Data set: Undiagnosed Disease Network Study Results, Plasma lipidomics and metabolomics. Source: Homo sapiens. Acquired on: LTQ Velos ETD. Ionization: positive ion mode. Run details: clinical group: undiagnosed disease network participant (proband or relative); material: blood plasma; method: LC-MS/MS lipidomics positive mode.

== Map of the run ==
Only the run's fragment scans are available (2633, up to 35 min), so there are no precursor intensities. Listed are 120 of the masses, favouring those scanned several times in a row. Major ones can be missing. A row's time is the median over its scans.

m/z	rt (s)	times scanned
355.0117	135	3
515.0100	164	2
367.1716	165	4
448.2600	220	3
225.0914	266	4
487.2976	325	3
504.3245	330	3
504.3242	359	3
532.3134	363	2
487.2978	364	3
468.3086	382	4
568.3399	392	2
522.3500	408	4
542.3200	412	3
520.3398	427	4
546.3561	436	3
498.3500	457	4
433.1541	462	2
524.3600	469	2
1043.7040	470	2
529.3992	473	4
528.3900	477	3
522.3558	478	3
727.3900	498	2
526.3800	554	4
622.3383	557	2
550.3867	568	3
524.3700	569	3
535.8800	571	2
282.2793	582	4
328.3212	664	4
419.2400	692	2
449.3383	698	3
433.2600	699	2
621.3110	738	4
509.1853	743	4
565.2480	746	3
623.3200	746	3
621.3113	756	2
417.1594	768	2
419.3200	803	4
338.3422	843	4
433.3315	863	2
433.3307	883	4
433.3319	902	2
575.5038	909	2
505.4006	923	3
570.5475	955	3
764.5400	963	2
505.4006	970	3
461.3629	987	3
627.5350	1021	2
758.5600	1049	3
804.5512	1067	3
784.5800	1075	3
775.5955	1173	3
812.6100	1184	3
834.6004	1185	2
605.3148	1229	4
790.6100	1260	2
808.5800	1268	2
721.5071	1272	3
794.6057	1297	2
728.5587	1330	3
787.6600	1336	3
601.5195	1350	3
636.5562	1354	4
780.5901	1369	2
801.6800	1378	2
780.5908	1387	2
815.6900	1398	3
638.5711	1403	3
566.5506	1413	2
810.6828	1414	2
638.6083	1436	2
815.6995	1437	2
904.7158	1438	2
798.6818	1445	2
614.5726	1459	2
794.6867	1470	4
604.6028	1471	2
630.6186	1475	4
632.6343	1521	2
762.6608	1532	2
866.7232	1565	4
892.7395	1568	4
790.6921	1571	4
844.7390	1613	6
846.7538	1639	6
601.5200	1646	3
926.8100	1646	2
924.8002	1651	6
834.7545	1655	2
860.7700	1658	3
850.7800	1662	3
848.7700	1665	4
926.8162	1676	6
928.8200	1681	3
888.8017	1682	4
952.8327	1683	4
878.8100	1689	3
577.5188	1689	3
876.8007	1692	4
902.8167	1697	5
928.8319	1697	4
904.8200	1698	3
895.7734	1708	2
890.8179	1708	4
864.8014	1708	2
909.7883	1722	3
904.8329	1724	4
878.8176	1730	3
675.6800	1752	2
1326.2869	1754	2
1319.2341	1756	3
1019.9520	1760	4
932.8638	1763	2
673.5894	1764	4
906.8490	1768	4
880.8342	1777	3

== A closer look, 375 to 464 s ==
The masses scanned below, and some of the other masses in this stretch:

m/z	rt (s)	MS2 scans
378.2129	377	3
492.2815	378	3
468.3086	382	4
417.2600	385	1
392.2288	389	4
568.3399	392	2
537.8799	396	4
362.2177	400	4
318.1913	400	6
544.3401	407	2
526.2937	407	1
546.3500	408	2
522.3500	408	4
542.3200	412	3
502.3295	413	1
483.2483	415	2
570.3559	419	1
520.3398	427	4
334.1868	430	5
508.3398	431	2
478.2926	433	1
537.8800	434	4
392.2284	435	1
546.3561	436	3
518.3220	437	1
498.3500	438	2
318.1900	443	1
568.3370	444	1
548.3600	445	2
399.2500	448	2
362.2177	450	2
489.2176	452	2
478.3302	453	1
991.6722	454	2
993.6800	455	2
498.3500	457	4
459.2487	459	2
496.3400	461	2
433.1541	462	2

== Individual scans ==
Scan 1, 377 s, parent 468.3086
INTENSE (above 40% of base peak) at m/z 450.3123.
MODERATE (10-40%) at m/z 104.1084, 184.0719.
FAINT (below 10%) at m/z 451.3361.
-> Composition C22H47NO7P+; not identified further. A better scan would help confirm this. Some main peaks are unassigned, so the spectrum may be mixed.

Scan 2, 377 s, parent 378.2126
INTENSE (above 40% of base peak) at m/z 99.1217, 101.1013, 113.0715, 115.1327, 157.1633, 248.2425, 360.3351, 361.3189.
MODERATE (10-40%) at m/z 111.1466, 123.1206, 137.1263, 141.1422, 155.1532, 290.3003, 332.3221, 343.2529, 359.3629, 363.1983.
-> Fragments with one fitting formula: 113.0715 C5H9N2O+.

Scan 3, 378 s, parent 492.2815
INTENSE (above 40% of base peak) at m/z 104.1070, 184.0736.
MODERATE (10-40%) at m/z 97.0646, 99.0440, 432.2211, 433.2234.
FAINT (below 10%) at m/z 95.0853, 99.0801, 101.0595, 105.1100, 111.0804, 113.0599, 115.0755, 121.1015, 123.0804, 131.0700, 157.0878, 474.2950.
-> Fragments with one fitting formula: 123.0804 C8H11O+, 115.0755 C6H11O2+, 113.0599 C6H9O2+, 111.0804 C7H11O+, 104.1070 C5H14NO+, 101.0595 C5H9O2+, 99.0440 C5H7O2+, 97.0646 C6H9O+.

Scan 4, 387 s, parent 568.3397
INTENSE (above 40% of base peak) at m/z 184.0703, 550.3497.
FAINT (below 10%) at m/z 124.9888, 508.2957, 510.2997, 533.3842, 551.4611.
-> Best ion formula, uncertain: C30H51NO7P+. Some main peaks are unassigned, so the spectrum may be mixed.

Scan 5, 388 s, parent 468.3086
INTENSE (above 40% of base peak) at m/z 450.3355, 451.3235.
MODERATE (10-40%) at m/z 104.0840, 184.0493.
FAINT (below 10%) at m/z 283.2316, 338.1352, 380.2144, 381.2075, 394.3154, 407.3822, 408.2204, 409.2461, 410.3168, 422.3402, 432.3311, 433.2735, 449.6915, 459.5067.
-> Composition C22H47NO7P+; not identified further. A better scan would help confirm this. Some main peaks are unassigned, so the spectrum may be mixed.

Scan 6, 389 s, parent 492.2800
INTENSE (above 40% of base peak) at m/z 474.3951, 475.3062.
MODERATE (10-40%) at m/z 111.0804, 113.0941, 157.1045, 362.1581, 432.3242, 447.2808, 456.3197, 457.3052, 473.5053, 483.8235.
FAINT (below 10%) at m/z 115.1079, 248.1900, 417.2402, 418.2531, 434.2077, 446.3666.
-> Composition C23H42NO10+; not identified further. A better scan would help confirm this.

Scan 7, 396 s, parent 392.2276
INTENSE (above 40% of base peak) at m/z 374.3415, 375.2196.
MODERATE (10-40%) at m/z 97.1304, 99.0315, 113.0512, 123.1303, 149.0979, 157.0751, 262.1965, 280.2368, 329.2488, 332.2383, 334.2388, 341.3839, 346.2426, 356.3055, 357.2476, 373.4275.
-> Best ion formula, uncertain: C18H34NO8+. A better scan would help confirm this.

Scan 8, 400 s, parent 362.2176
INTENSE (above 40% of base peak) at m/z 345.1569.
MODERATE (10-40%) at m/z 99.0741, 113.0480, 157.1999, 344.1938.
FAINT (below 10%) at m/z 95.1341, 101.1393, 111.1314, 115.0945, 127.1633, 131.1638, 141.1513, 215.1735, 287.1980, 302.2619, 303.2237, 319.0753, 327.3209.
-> Composition C17H32NO7+; not identified further. A better scan would help confirm this.

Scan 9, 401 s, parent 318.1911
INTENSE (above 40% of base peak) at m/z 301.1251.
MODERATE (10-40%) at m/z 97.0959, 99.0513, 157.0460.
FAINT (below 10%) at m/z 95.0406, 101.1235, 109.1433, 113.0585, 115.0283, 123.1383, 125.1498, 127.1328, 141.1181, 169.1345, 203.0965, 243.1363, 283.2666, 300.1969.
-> Composition C15H28NO6+; not identified further. A better scan would help confirm this. Some main peaks are unassigned, so the spectrum may be mixed.

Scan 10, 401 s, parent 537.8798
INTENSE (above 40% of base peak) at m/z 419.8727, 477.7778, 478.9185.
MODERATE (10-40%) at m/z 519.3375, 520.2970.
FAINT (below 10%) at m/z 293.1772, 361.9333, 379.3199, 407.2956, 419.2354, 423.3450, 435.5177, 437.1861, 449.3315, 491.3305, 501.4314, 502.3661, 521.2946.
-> Reads as inorganic or metal-containing ion. A better scan would help confirm this. (p = 0.78)

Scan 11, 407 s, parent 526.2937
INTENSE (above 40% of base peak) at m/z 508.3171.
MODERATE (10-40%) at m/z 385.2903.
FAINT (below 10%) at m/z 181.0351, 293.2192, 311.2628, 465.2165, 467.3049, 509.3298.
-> Best ion formula, uncertain: C30H36N7O2+. A better scan would help confirm this.

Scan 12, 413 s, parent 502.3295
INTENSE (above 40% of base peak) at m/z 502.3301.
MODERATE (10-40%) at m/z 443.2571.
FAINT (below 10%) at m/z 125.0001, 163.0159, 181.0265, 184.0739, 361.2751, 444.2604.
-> Best ion formula, uncertain: C26H49NO6P+. (p = 0.88).
Peak assignments: 502.3301: C26H49NO6P+ (precursor) | 443.2571: C23H40O6P+ (loss of C3H9N) | 361.2751: C23H37O3+ | 184.0739: C5H15NO4P+ | 181.0265: C5H10O5P+ | 163.0159: C5H8O4P+ | 125.0001: C2H6O4P+

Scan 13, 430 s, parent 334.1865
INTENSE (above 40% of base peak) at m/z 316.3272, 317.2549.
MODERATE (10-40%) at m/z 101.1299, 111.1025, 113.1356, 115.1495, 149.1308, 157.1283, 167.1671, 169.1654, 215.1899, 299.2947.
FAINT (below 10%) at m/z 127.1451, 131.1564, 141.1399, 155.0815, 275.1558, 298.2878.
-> Composition C15H28NO7+; not identified further. A better scan would help confirm this.

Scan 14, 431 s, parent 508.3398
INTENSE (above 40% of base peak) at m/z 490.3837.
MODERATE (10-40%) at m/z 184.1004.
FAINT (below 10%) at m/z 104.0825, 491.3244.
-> Best ion formula, uncertain: C25H51NO7P+. A better scan would help confirm this. Some main peaks are unassigned, so the spectrum may be mixed.

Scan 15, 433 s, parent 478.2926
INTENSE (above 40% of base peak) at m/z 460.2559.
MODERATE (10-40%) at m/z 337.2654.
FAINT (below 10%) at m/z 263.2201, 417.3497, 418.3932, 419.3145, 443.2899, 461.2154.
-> Composition C23H45NO7P+; not identified further. A better scan would help confirm this.

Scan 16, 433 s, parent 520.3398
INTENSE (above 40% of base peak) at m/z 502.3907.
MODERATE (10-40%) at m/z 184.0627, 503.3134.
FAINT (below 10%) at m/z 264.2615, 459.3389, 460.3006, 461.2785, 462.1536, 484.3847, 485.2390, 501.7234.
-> Best ion formula, uncertain: C26H51NO7P+. A better scan would help confirm this. Some main peaks are unassigned, so the spectrum may be mixed.

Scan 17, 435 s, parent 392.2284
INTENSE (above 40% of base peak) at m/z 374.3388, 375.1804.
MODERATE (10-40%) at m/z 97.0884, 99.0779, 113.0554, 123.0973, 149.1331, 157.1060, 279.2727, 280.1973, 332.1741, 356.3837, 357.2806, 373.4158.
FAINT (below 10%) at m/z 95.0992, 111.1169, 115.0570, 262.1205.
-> Best ion formula, uncertain: C18H34NO8+. A better scan would help confirm this.

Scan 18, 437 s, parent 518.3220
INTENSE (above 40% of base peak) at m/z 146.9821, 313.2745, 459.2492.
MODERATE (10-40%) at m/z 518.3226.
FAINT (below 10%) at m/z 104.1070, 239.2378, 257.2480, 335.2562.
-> A weak lead: LPC 16:0, C24H50NO7P, [M+Na]+. (p = 0.64).
Peak assignments: 518.3226: C24H50NNaO7P+ (precursor) | 459.2492: C21H41NaO7P+ (loss of C3H9N) | 313.2745: C19H37O3+ | 146.9821: C2H5NaO4P+

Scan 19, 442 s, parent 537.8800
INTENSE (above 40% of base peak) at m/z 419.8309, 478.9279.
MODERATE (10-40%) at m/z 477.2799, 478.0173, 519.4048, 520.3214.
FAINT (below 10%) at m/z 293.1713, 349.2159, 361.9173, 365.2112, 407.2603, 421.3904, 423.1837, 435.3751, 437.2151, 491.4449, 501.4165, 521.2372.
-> Reads as inorganic or metal-containing ion. A better scan would help confirm this. (p = 0.78)

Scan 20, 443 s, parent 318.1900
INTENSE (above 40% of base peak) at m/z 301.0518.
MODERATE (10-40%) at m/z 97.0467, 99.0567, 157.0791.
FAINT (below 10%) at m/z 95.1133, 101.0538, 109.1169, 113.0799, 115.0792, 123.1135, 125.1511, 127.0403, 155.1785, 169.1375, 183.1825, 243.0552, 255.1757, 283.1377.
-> Best ion formula, uncertain: C15H28NO6+. A better scan would help confirm this.

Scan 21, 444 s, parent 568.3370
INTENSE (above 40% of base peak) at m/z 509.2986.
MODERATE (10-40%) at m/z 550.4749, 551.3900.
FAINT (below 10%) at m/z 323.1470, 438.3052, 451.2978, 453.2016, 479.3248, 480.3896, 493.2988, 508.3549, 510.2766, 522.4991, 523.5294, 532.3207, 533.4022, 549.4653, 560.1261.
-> Ion C28H52NNaO7P+, likely [M+Na]+ of C28H52NO7P; structure open. (p = 0.72). Likely class: Glycerophospholipids. A better scan would help confirm this.
Peak assignments: 509.2986: C26H47NaO6P+ (loss of C2H5NO)

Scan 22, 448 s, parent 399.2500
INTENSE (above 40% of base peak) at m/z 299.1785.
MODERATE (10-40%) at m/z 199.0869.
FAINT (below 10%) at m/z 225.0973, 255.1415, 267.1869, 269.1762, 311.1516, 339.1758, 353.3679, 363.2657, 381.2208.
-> [M+H]+ of C18H39O7P, probably Tri(butoxyethyl)phosphate, CCCCOCCOP(=O)(OCCOCCCC)OCCOCCCC. (p = 0.85). Likely class: Organic phosphoric acids and derivatives. A better scan would help confirm this.
Candidates for C18H39O7P [M+H]+, with the chance of each: 0.85 Tri(butoxyethyl)phosphate, CCCCOCCOP(=O)(OCCOCCCC)OCCOCCCC | 0.15 none of these
Peak assignments: 299.1785: C16H28O3P+

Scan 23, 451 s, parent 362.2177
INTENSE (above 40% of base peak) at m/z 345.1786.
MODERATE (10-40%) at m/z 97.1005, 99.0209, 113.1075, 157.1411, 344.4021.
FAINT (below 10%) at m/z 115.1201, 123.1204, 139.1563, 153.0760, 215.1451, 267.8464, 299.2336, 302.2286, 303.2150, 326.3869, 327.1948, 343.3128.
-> Composition C17H32NO7+; not identified further. A better scan would help confirm this.

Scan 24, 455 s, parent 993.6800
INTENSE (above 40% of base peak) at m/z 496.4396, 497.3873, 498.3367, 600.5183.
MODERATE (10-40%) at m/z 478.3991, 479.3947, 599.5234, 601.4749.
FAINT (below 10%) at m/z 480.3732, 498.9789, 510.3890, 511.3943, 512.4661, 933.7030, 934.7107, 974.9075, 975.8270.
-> Best ion formula, uncertain: C48H101N2O14P2+. What was isolated is the M+2 isotope of that ion. (p = 0.82)

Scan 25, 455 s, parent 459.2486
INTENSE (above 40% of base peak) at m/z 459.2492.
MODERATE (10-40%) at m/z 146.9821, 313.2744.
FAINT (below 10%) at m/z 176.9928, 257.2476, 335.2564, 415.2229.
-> Tentatively C=COP(=O)(O)OCC(O)COC(=O)CCCCCCCCCCCCCCC or a related isomer (C21H41O7P, [M+Na]+). (p = 0.51). Likely class: Glycerophospholipids.
Candidates for C21H41O7P [M+Na]+, with the chance of each: 0.25 C=COP(=O)(O)OCC(O)COC(=O)CCCCCCCCCCCCCCC | 0.10 CCCCCCCCCCCCCCCC(=O)OCC(O)COP1(=O)OCCO1 (in silico) | 0.65 none of these
Peak assignments: 459.2492: C21H41NaO7P+ (precursor) | 415.2229: C19H37NaO6P+ (loss of C2H4O) | 313.2744: C19H37O3+ (loss of C2H4NaO4P) | 146.9821: C2H5NaO4P+

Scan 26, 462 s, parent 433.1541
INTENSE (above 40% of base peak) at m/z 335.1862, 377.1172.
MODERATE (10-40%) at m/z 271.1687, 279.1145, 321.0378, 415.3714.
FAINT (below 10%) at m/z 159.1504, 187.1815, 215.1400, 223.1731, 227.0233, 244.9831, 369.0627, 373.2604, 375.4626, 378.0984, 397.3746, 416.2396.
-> Ranked ion formulas (unconfirmed): C20H25N4O5S+ 0.24.

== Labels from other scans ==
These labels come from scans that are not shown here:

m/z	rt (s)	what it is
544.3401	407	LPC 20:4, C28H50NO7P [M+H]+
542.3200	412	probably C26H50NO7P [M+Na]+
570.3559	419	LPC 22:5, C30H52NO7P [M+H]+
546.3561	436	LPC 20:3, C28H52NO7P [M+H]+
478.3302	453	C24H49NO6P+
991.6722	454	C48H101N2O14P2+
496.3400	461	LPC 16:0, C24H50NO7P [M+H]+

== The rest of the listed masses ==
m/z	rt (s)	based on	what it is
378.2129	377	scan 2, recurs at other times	unassigned (perhaps background, or a peak's tail)
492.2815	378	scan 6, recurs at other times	probably C23H42NO10+ (perhaps background, or a peak's tail)
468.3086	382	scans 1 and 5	probably C22H47NO7P+ (the spectrum may be mixed)
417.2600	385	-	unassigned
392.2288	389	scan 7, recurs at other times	tentatively C18H34NO8+ (perhaps background, or a peak's tail)
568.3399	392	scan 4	tentatively C30H51NO7P+ (the spectrum may be mixed)
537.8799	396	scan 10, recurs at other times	probably an inorganic or metal-containing ion (perhaps background, or a peak's tail)
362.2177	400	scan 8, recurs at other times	probably C17H32NO7+ (perhaps background, or a peak's tail)
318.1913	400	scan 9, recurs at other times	probably C15H28NO6+ (the spectrum may be mixed) (perhaps background, or a peak's tail)
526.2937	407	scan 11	tentatively C30H36N7O2+
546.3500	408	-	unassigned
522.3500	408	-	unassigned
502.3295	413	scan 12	tentatively C26H49NO6P+
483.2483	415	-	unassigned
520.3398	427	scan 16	tentatively C26H51NO7P+ (the spectrum may be mixed)
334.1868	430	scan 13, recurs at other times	probably C15H28NO7+ (perhaps background, or a peak's tail)
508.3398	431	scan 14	tentatively C25H51NO7P+ (the spectrum may be mixed)
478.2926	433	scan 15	probably C23H45NO7P+
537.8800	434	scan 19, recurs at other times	probably an inorganic or metal-containing ion (perhaps background, or a peak's tail)
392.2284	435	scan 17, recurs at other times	tentatively C18H34NO8+ (perhaps background, or a peak's tail)
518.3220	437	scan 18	tentatively LPC 16:0, C24H50NO7P [M+Na]+
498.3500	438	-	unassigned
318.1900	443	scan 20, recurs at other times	tentatively C15H28NO6+ (perhaps background, or a peak's tail)
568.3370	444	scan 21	probably C28H52NO7P [M+Na]+
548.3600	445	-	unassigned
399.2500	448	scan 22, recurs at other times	likely Tri(butoxyethyl)phosphate, C18H39O7P [M+H]+, usually a lab contaminant (perhaps background, or a peak's tail)
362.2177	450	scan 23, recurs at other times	probably C17H32NO7+ (perhaps background, or a peak's tail)
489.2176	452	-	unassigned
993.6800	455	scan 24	perhaps an isotope peak of C48H101N2O14P2+
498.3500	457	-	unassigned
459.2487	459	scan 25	tentatively C=COP(=O)(O)OCC(O)COC(=O)CCCCCCCCCCCCCCC or an isomer, C21H41O7P [M+Na]+
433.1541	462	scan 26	unassigned